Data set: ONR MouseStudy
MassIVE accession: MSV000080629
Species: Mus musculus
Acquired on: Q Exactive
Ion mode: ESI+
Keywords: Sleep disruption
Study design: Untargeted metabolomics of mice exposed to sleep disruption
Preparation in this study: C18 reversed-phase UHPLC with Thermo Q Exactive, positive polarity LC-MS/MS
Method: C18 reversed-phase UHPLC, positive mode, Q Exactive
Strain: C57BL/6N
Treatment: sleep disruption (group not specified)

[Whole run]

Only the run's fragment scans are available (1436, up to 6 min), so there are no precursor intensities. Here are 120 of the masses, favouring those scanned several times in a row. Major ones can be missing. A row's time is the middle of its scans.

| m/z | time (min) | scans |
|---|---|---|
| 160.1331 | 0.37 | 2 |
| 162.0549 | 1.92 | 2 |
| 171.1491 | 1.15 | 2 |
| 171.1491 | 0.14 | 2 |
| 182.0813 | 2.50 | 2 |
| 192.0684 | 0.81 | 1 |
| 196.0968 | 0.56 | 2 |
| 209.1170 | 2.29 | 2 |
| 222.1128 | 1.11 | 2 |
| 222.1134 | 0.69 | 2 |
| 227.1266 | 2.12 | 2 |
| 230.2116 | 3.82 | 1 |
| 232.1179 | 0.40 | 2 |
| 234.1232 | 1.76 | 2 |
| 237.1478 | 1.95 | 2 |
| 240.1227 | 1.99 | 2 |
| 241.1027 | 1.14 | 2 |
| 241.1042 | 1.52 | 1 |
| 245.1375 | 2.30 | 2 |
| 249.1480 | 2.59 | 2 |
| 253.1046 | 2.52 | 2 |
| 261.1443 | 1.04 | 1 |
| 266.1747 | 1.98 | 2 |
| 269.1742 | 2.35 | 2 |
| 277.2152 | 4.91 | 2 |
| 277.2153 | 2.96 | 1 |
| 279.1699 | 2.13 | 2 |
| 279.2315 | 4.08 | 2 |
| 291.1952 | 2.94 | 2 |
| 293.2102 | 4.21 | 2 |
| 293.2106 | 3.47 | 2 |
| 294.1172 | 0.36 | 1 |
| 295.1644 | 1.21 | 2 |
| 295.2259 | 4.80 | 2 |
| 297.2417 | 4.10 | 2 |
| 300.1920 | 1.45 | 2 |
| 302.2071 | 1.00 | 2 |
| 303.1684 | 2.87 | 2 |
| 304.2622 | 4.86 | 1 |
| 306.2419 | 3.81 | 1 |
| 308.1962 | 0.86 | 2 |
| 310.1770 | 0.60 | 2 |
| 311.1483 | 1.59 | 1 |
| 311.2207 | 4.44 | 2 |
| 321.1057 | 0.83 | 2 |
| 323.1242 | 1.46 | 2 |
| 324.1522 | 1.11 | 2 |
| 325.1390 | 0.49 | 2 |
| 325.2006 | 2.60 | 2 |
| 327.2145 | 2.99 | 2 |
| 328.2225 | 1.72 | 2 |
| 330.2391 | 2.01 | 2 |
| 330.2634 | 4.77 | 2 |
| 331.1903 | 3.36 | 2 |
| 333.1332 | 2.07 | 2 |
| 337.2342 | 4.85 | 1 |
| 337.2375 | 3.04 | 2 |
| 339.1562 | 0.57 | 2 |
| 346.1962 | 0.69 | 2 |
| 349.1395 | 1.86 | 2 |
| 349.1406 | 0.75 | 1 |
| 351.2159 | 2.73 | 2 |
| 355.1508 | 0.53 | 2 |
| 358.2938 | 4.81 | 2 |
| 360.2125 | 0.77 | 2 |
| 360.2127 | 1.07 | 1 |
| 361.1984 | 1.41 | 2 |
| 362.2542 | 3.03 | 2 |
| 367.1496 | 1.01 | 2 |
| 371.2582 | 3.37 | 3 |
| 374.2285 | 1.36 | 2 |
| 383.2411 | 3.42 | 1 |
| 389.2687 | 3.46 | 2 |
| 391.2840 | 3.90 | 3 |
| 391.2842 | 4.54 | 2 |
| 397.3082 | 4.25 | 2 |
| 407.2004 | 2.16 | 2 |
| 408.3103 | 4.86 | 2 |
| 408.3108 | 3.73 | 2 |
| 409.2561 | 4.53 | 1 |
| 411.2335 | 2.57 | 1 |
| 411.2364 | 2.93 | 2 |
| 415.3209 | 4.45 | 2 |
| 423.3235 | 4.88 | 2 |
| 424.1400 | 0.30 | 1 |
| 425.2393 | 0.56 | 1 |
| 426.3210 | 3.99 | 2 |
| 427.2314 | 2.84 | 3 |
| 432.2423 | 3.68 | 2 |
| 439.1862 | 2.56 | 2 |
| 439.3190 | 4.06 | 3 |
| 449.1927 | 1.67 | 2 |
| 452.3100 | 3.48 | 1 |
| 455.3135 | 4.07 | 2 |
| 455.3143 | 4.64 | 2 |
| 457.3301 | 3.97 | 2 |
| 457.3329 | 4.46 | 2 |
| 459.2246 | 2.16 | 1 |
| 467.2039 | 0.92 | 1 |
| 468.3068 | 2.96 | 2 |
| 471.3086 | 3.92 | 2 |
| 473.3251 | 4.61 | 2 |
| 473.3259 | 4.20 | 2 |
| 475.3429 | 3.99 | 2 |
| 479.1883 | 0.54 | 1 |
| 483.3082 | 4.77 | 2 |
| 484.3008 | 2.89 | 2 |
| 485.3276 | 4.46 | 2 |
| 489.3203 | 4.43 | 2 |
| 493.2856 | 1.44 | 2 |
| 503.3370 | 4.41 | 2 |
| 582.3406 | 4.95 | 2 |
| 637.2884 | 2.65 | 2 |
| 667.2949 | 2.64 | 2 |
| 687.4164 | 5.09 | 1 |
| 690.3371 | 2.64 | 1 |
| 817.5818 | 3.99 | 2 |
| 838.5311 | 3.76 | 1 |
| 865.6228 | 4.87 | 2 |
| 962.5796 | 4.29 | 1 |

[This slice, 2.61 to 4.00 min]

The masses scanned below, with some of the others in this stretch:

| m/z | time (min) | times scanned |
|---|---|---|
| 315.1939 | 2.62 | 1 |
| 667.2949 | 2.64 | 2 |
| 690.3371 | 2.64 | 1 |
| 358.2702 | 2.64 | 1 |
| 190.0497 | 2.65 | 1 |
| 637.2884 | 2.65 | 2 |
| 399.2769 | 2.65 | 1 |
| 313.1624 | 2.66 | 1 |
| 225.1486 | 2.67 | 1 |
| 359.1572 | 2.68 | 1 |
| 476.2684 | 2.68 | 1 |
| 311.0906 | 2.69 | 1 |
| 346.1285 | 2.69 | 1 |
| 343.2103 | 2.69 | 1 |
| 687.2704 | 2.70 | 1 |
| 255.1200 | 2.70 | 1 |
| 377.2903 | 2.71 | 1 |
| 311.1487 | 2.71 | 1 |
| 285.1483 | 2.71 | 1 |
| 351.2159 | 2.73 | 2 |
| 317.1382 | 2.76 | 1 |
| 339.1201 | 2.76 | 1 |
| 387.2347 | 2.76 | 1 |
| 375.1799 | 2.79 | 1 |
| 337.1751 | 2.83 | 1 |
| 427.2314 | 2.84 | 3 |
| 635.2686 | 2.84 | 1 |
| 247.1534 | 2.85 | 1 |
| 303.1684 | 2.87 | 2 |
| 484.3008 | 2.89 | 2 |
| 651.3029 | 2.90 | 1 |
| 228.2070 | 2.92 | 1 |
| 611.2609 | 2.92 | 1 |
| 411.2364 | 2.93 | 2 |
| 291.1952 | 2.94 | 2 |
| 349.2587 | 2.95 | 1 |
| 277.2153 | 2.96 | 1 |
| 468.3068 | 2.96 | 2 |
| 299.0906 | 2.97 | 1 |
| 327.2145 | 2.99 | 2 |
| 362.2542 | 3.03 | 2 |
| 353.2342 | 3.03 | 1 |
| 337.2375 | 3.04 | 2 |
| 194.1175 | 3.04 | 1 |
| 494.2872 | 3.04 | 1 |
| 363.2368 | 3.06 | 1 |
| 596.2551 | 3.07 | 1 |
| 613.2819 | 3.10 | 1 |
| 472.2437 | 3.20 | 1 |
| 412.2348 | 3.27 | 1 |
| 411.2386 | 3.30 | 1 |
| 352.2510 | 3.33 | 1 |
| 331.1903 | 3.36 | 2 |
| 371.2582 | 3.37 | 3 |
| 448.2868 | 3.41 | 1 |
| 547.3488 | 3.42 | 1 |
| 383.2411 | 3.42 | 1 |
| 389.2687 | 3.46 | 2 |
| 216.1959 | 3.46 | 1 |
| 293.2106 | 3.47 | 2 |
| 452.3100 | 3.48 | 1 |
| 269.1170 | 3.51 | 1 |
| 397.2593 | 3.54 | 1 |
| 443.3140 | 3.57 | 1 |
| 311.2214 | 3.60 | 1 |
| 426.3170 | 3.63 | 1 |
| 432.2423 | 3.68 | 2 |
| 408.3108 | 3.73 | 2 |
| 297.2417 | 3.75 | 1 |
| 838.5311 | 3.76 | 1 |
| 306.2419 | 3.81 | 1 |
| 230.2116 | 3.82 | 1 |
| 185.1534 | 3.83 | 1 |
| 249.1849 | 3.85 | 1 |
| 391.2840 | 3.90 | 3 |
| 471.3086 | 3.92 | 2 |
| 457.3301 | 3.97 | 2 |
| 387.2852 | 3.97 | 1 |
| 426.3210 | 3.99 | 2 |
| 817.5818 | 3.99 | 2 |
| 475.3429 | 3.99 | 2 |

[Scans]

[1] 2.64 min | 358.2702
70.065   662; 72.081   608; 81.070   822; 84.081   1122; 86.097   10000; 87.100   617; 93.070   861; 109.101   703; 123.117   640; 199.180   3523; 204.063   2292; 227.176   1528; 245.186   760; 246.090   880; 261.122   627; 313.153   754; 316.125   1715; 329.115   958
Tentatively Leu-Leu-Ile, CCC(C)C(NC(=O)C(CC(C)C)NC(=O)C(N)CC(C)C)C(=O)O or a related isomer (C18H35N3O4, [M+H]+). Estimated probability 0.50.
Peaks: 245.186: C12H25N2O3+ | 227.176: C12H23N2O2+ | 199.180: C11H23N2O+ | 123.117: C9H15+ | 109.101: C8H13+ | 93.070: C7H9+ | 86.097: C5H12N+ | 84.081: C5H10N+ | 81.070: C6H9+ | 72.081: C4H10N+ | 70.065: C4H8N+

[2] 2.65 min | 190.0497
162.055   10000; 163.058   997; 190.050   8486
[M+H]+ of C10H7NO3, probably Kynurenic acid, O=C(O)c1cc(=O)c2ccccc2[nH]1. Estimated probability 0.79. Class: Quinolines and derivatives.
Peaks: 190.050: C10H8NO3+ (precursor) | 162.055: C9H8NO2+
Candidates for C10H7NO3 [M+H]+, with the chance of each: Kynurenic acid, O=C(O)c1cc(=O)c2ccccc2[nH]1 (0.79) | 8-hydroxy-2-quinolinecarboxylic acid, O=C(O)c1ccc2cccc(O)c2n1 (0.05) | not listed (0.16)

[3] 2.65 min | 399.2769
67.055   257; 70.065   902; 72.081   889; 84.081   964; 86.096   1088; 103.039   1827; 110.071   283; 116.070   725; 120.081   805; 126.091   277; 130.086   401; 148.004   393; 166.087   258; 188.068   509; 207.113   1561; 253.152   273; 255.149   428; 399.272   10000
Fragments with one fitting formula: 120.081 C8H10N+, 116.070 C5H10NO2+, 103.039 C4H7O3+, 86.096 C5H12N+, 84.081 C5H10N+, 72.081 C4H10N+, 70.065 C4H8N+, 67.055 C5H7+. No formula scored well. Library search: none.

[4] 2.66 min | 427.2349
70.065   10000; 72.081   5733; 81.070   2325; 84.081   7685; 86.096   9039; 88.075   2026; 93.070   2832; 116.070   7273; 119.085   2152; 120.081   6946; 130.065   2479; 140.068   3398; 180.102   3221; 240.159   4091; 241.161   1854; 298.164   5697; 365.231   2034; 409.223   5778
Fragments with one fitting formula: 130.065 C9H8N+, 120.081 C8H10N+, 119.085 C9H11+, 116.070 C5H10NO2+, 93.070 C7H9+, 88.075 C4H10NO+, 86.096 C5H12N+, 84.081 C5H10N+, 81.070 C6H9+, 72.081 C4H10N+, 70.065 C4H8N+. Formula candidates: C23H31N4O4+, score 0.11. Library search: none.

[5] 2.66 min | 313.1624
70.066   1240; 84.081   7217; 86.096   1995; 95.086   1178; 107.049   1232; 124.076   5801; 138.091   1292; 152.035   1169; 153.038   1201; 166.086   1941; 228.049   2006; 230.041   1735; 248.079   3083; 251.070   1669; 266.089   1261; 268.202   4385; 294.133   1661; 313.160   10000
Fragments with one fitting formula: 124.076 C7H10NO+, 95.086 C7H11+, 86.096 C5H12N+, 84.081 C5H10N+, 70.066 C4H8N+. No formula scored well. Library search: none.

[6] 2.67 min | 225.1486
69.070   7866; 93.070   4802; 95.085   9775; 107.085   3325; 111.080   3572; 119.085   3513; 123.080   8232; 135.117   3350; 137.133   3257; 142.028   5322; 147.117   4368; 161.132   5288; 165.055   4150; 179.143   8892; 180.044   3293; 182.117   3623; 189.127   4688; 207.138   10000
The ion is C13H21O3+. Estimated probability 1.00.
Peaks: 207.138: C13H19O2+ | 189.127: C13H17O+ | 179.143: C12H19O+ | 161.132: C12H17+ | 147.117: C11H15+ | 137.133: C10H17+ | 135.117: C10H15+ | 123.080: C8H11O+ | 119.085: C9H11+ | 111.080: C7H11O+ | 107.085: C8H11+ | 95.085: C7H11+ | 93.070: C7H9+ | 69.070: C5H9+

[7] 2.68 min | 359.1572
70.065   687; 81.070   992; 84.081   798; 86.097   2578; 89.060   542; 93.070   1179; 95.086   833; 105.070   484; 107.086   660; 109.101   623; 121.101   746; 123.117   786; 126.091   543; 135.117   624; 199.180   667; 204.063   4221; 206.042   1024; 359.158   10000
Likely formula C17H24N2O5 ([M+Na]+, ion C17H24N2NaO5+). This scan alone may not settle the call. Estimated probability 0.73.
Peaks: 359.158: C17H24N2NaO5+ (precursor) | 206.042: C8H9NNaO4+ | 204.063: C9H11NNaO3+ | 135.117: C10H15+ | 126.091: C7H12NO+ | 123.117: C9H15+ | 109.101: C8H13+ | 107.086: C8H11+ | 105.070: C8H9+ | 95.086: C7H11+ | 93.070: C7H9+ | 86.097: C5H12N+ | 84.081: C5H10N+ | 81.070: C6H9+ | 70.065: C4H8N+

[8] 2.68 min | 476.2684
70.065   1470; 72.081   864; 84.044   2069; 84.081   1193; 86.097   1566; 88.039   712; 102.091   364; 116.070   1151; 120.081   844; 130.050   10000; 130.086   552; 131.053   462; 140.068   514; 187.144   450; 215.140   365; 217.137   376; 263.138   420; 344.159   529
Fragments with one fitting formula: 130.050 C5H8NO3+, 120.081 C8H10N+, 116.070 C5H10NO2+, 88.039 C3H6NO2+, 86.097 C5H12N+, 84.081 C5H10N+, 84.044 C4H6NO+, 72.081 C4H10N+, 70.065 C4H8N+. No formula scored well. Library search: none.

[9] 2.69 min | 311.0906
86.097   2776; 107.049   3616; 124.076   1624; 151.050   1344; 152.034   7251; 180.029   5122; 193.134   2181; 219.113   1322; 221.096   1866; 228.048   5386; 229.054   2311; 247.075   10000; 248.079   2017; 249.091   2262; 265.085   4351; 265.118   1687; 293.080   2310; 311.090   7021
Probably not a sample metabolite as such: calcium adduct ion, CaC12H19N2O5+. Estimated probability 0.54.

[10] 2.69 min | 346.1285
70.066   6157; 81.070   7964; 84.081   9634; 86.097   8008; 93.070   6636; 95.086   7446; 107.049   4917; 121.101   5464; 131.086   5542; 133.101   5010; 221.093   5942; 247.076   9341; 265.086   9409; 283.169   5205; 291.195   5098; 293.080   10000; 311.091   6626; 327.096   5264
Tentative composition C18H20NO6+. Another ion of the same compound would help confirm this. Estimated probability 0.64.
Peaks: 311.091: C18H15O5+ | 293.080: C18H13O4+ | 265.086: C17H13O3+ | 247.076: C17H11O2+ | 131.086: C10H11+ | 107.049: C7H7O+ | 95.086: C7H11+ | 93.070: C7H9+ | 86.097: C5H12N+ | 84.081: C5H10N+ | 81.070: C6H9+ | 70.066: C4H8N+

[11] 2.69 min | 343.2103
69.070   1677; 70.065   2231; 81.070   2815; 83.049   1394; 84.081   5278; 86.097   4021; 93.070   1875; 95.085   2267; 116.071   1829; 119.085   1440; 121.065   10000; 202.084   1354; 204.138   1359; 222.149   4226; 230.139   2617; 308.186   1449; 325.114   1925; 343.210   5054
Fragments with one fitting formula: 119.085 C9H11+, 116.071 C5H10NO2+, 95.085 C7H11+, 93.070 C7H9+, 86.097 C5H12N+, 84.081 C5H10N+, 83.049 C5H7O+, 81.070 C6H9+, 70.065 C4H8N+, 69.070 C5H9+. No formula scored well. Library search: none.

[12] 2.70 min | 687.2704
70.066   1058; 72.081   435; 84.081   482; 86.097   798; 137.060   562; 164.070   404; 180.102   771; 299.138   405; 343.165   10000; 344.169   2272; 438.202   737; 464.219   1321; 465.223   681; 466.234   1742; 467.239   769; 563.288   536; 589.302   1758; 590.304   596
Fragments with one fitting formula: 86.097 C5H12N+, 70.066 C4H8N+. No formula scored well. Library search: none.

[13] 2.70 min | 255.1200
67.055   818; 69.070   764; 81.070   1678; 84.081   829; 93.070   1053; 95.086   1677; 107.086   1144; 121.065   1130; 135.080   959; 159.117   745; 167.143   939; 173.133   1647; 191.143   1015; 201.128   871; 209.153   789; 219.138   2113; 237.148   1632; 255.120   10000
Fragments with one fitting formula: 95.086 C7H11+, 93.070 C7H9+, 84.081 C5H10N+, 81.070 C6H9+, 69.070 C5H9+, 67.055 C5H7+. No formula scored well. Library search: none.

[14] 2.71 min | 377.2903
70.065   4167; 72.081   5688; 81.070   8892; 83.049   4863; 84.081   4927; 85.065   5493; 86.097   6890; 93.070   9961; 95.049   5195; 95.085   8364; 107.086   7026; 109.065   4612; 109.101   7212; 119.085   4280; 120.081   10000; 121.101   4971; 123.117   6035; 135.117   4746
Fragments with one fitting formula: 135.117 C10H15+, 123.117 C9H15+, 120.081 C8H10N+, 119.085 C9H11+, 109.101 C8H13+, 107.086 C8H11+, 95.085 C7H11+, 95.049 C6H7O+, 93.070 C7H9+, 86.097 C5H12N+, 85.065 C5H9O+, 84.081 C5H10N+, 83.049 C5H7O+, 81.070 C6H9+, 72.081 C4H10N+, 70.065 C4H8N+. Formula candidates: C21H37N4O2+, score 0.33. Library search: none.

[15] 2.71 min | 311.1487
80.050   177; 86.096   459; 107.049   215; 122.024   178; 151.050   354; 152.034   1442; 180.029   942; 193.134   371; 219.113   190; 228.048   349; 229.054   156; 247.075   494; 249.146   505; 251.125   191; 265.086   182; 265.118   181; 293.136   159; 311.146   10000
Fragments with one fitting formula: 107.049 C7H7O+, 86.096 C5H12N+, 80.050 C5H6N+. No formula scored well. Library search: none.

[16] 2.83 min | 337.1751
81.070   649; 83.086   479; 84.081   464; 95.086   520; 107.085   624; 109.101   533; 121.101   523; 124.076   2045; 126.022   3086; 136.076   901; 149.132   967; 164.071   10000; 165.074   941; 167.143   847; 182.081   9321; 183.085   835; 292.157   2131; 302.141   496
Tentative composition C17H25N2O5+. This scan alone may not settle the call. Estimated probability 0.75.
Peaks: 182.081: C9H12NO3+ | 167.143: C11H19O+ | 164.071: C9H10NO2+ | 149.132: C11H17+ | 136.076: C8H10NO+ | 124.076: C7H10NO+ | 109.101: C8H13+ | 107.085: C8H11+ | 95.086: C7H11+ | 84.081: C5H10N+ | 83.086: C6H11+ | 81.070: C6H9+

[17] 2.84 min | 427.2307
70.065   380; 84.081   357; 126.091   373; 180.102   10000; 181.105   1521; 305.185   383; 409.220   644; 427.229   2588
Tentative composition C18H31N6O6+. The call may need more than this one scan. Estimated probability 0.59.
Peaks: 427.229: C18H31N6O6+ (precursor) | 409.220: C18H29N6O5+ | 180.102: C10H14NO2+

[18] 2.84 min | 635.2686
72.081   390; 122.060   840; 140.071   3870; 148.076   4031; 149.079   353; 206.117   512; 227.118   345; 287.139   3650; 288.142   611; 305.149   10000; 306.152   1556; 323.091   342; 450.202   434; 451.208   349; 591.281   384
Likely formula C33H38N4O9 ([M+H]+, ion C33H39N4O9+). This scan alone may not settle the call. Estimated probability 0.79.
Peaks: 450.202: C25H28N3O5+ | 305.149: C16H21N2O4+ | 287.139: C16H19N2O3+ | 206.117: C12H16NO2+ | 148.076: C9H10NO+ | 140.071: C7H10NO2+ | 122.060: C7H8NO+

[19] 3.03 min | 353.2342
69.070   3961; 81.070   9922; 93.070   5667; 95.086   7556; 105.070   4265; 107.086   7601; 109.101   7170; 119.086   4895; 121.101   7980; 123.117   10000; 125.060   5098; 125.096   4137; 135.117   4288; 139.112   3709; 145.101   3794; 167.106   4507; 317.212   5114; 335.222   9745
Mass differences fit 2 H2O to 317.212. Fragments with one fitting formula: 145.101 C11H13+, 139.112 C9H15O+, 135.117 C10H15+, 125.096 C8H13O+, 125.060 C7H9O2+, 123.117 C9H15+, 119.086 C9H11+, 109.101 C8H13+, 107.086 C8H11+, 105.070 C8H9+, 95.086 C7H11+, 93.070 C7H9+, 81.070 C6H9+, 69.070 C5H9+. Formula candidates: C21H29N4O+, score 0.11. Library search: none.

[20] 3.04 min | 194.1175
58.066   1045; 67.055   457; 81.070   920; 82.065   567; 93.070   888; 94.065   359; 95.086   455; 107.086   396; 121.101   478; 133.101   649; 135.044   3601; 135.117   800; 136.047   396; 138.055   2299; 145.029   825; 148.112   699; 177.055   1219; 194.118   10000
Likely formula C11H15NO2 ([M+H]+, ion C11H16NO2+). Estimated probability 0.85.
Peaks: 194.118: C11H16NO2+ (precursor) | 148.112: C10H14N+ | 138.055: C7H8NO2+ | 135.117: C10H15+ | 135.044: C8H7O2+ | 107.086: C8H11+ | 95.086: C7H11+ | 94.065: C6H8N+ | 93.070: C7H9+ | 82.065: C5H8N+ | 81.070: C6H9+ | 67.055: C5H7+ | 58.066: C3H8N+
Candidates for C11H15NO2 [M+H]+, with the chance of each: Isobutamben, CC(C)COC(=O)c1ccc(N)cc1 (0.15) | not listed (0.85)

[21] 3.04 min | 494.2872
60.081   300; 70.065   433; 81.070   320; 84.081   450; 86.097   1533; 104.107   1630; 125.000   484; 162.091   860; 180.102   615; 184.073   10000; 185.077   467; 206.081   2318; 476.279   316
Likely formula C23H44NO8P ([M+H]+, ion C23H45NO8P+). Estimated probability 0.78.
Peaks: 206.081: C11H12NO3+ | 184.073: C5H15NO4P+ | 180.102: C10H14NO2+ | 162.091: C10H12NO+ | 125.000: C2H6O4P+ | 104.107: C5H14NO+ | 86.097: C5H12N+ | 84.081: C5H10N+ | 70.065: C4H8N+

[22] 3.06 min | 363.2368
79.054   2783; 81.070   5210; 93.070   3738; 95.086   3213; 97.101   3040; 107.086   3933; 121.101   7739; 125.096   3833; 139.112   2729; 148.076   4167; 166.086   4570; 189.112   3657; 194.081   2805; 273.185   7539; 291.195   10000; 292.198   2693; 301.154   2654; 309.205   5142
Likely formula C18H34O7 ([M+H]+, ion C18H35O7+). Estimated probability 0.98.
Peaks: 309.205: C18H29O4+ | 291.195: C18H27O3+ | 273.185: C18H25O2+ | 189.112: C9H17O4+ | 139.112: C9H15O+ | 125.096: C8H13O+ | 107.086: C8H11+ | 97.101: C7H13+ | 95.086: C7H11+ | 93.070: C7H9+ | 81.070: C6H9+ | 79.054: C6H7+

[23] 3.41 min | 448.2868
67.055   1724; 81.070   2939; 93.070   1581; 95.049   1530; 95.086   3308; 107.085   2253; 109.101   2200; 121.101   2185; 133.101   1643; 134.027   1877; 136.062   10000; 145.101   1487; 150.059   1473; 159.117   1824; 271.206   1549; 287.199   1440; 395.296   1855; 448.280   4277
Fragments with one fitting formula: 159.117 C12H15+, 145.101 C11H13+, 109.101 C8H13+, 107.085 C8H11+, 95.086 C7H11+, 95.049 C6H7O+, 93.070 C7H9+, 81.070 C6H9+, 67.055 C5H7+. No formula scored well. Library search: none.

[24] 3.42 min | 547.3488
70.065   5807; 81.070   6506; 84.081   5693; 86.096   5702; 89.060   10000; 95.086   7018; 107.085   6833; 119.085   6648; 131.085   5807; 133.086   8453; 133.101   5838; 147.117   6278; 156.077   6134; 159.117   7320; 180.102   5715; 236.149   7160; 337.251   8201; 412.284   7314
Fragments with one fitting formula: 159.117 C12H15+, 147.117 C11H15+, 131.085 C10H11+, 119.085 C9H11+, 107.085 C8H11+, 95.086 C7H11+, 89.060 C4H9O2+, 86.096 C5H12N+, 84.081 C5H10N+, 81.070 C6H9+, 70.065 C4H8N+. Formula candidates: C29H47N4O6+, score 0.15. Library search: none.

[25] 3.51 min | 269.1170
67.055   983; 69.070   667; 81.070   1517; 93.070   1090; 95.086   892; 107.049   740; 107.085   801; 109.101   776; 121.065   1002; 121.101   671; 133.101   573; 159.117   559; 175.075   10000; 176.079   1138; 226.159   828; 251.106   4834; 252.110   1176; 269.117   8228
The ion is C17H17O3+. Estimated probability 1.00.
Peaks: 269.117: C17H17O3+ (precursor) | 251.106: C17H15O2+ | 175.075: C11H11O2+ | 121.065: C8H9O+ | 107.085: C8H11+ | 107.049: C7H7O+ | 95.086: C7H11+ | 93.070: C7H9+ | 81.070: C6H9+ | 69.070: C5H9+ | 67.055: C5H7+

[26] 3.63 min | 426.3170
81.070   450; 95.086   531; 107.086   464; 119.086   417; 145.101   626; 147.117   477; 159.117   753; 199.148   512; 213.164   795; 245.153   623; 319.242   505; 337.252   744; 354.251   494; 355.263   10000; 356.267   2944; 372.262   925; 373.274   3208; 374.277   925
Fragments with one fitting formula: 159.117 C12H15+, 145.101 C11H13+, 95.086 C7H11+. No formula scored well. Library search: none.

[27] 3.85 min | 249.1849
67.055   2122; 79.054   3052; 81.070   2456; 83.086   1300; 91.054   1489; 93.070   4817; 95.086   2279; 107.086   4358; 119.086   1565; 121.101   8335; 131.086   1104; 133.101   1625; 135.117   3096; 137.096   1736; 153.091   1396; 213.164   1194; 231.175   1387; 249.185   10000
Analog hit: FA 18:3;O | [M+H-H2O]+ | delta -28.0313 | -C2H4. That gives C16H25O2+. The scaffold is a hypothesis.
Peaks: 249.185: C16H25O2+ (precursor) | 231.175: C16H23O+ | 213.164: C16H21+ | 137.096: C9H13O+ | 135.117: C10H15+ | 131.086: C10H11+ | 119.086: C9H11+ | 107.086: C8H11+ | 95.086: C7H11+ | 93.070: C7H9+ | 91.054: C7H7+ | 83.086: C6H11+ | 81.070: C6H9+ | 79.054: C6H7+ | 67.055: C5H7+

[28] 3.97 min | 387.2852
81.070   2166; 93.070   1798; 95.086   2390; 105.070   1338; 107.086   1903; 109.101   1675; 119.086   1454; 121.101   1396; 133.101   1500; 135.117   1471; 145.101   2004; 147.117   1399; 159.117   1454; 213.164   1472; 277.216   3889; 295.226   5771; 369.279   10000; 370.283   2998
Tentative composition C20H39N2O5+. Another ion of the same compound would help confirm this. Estimated probability 0.56.
Peaks: 295.226: C18H31O3+ | 277.216: C18H29O2+ | 159.117: C12H15+ | 147.117: C11H15+ | 145.101: C11H13+ | 135.117: C10H15+ | 119.086: C9H11+ | 109.101: C8H13+ | 107.086: C8H11+ | 105.070: C8H9+ | 95.086: C7H11+ | 93.070: C7H9+ | 81.070: C6H9+

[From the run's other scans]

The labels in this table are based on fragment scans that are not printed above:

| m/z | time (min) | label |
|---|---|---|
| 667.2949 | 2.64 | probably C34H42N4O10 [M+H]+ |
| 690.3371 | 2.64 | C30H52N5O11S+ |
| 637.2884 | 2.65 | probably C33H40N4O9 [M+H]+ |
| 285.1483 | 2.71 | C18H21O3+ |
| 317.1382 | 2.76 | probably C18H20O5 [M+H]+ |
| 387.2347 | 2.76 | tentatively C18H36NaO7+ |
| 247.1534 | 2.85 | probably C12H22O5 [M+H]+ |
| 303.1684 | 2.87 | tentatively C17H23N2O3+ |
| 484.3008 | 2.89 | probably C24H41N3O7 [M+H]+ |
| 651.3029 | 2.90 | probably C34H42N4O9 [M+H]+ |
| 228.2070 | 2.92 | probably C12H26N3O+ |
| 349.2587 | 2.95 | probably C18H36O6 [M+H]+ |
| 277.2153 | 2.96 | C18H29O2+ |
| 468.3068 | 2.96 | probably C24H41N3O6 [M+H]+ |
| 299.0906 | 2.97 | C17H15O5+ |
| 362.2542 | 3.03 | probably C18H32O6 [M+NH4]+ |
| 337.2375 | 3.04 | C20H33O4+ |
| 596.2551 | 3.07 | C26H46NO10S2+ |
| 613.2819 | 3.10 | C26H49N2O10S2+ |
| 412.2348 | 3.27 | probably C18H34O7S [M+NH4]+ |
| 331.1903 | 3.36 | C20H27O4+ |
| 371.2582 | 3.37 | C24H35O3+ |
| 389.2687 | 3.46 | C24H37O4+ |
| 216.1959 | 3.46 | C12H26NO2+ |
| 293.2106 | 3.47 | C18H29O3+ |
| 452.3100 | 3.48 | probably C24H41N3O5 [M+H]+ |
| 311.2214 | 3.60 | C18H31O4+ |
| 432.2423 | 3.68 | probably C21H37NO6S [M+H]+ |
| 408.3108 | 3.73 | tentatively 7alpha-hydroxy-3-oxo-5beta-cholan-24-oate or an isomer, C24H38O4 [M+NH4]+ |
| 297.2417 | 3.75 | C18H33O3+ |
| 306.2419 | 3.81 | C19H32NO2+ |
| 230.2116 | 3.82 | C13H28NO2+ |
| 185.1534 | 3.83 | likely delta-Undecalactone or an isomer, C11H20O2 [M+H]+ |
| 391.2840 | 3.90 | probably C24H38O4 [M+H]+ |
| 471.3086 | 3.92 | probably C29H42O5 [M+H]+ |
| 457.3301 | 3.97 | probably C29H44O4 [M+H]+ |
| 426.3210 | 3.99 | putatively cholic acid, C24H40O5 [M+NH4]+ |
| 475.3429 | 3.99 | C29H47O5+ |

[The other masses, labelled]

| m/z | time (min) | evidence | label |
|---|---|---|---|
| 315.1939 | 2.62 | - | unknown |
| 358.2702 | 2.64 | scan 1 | tentatively Leu-Leu-Ile or an isomer, C18H35N3O4 [M+H]+ |
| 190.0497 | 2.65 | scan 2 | likely Kynurenic acid, C10H7NO3 [M+H]+ |
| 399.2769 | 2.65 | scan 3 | unknown |
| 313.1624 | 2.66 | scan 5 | unknown |
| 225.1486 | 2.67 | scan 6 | C13H21O3+ |
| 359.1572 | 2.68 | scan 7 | probably C17H24N2O5 [M+Na]+ |
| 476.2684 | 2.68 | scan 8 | unknown |
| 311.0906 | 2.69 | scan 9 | probably a calcium adduct ion |
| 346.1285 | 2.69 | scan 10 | tentatively C18H20NO6+ |
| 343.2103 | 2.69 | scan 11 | unknown |
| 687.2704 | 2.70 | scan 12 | unknown |
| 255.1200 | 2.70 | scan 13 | unknown |
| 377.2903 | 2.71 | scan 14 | unknown |
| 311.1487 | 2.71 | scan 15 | unknown |
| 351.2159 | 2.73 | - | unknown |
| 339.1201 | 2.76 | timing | probably [M+Na]+ of the molecule that gives 317.1382 (C18H20O5) |
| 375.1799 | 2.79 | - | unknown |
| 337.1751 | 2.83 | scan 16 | tentatively C17H25N2O5+ |
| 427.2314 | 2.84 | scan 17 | tentatively C18H31N6O6+ |
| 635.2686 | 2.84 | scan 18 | probably C33H38N4O9 [M+H]+ |
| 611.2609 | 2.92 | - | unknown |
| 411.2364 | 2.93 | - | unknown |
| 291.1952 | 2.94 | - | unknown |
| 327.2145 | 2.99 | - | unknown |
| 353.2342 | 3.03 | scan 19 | unknown |
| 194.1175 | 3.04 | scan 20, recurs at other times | probably C11H15NO2 [M+H]+ (perhaps background, or a peak's tail) |
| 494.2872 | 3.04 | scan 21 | probably C23H44NO8P [M+H]+ |
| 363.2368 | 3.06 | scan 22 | probably C18H34O7 [M+H]+ |
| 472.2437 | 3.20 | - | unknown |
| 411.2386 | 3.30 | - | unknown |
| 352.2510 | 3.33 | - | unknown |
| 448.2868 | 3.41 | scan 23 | unknown |
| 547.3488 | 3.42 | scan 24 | unknown |
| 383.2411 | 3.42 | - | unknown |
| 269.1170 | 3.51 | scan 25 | C17H17O3+ |
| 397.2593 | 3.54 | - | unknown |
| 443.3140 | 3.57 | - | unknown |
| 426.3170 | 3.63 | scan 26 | unknown |
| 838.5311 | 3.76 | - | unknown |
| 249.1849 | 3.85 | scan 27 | C16H25O2+ |
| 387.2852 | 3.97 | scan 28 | tentatively C20H39N2O5+ |
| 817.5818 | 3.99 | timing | probably [2M+H]+ of the molecule that gives 426.3210 (putatively cholic acid) |

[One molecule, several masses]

- At 2.76 min, 2 masses probably come from one molecule, C18H20O5: 317.1382 [M+H]+ and 339.1201 [M+Na]+.
- At 3.99 min, 2 masses probably come from one molecule, putatively cholic acid (C24H40O5): 426.3210 [M+NH4]+ and 817.5818 [2M+H]+.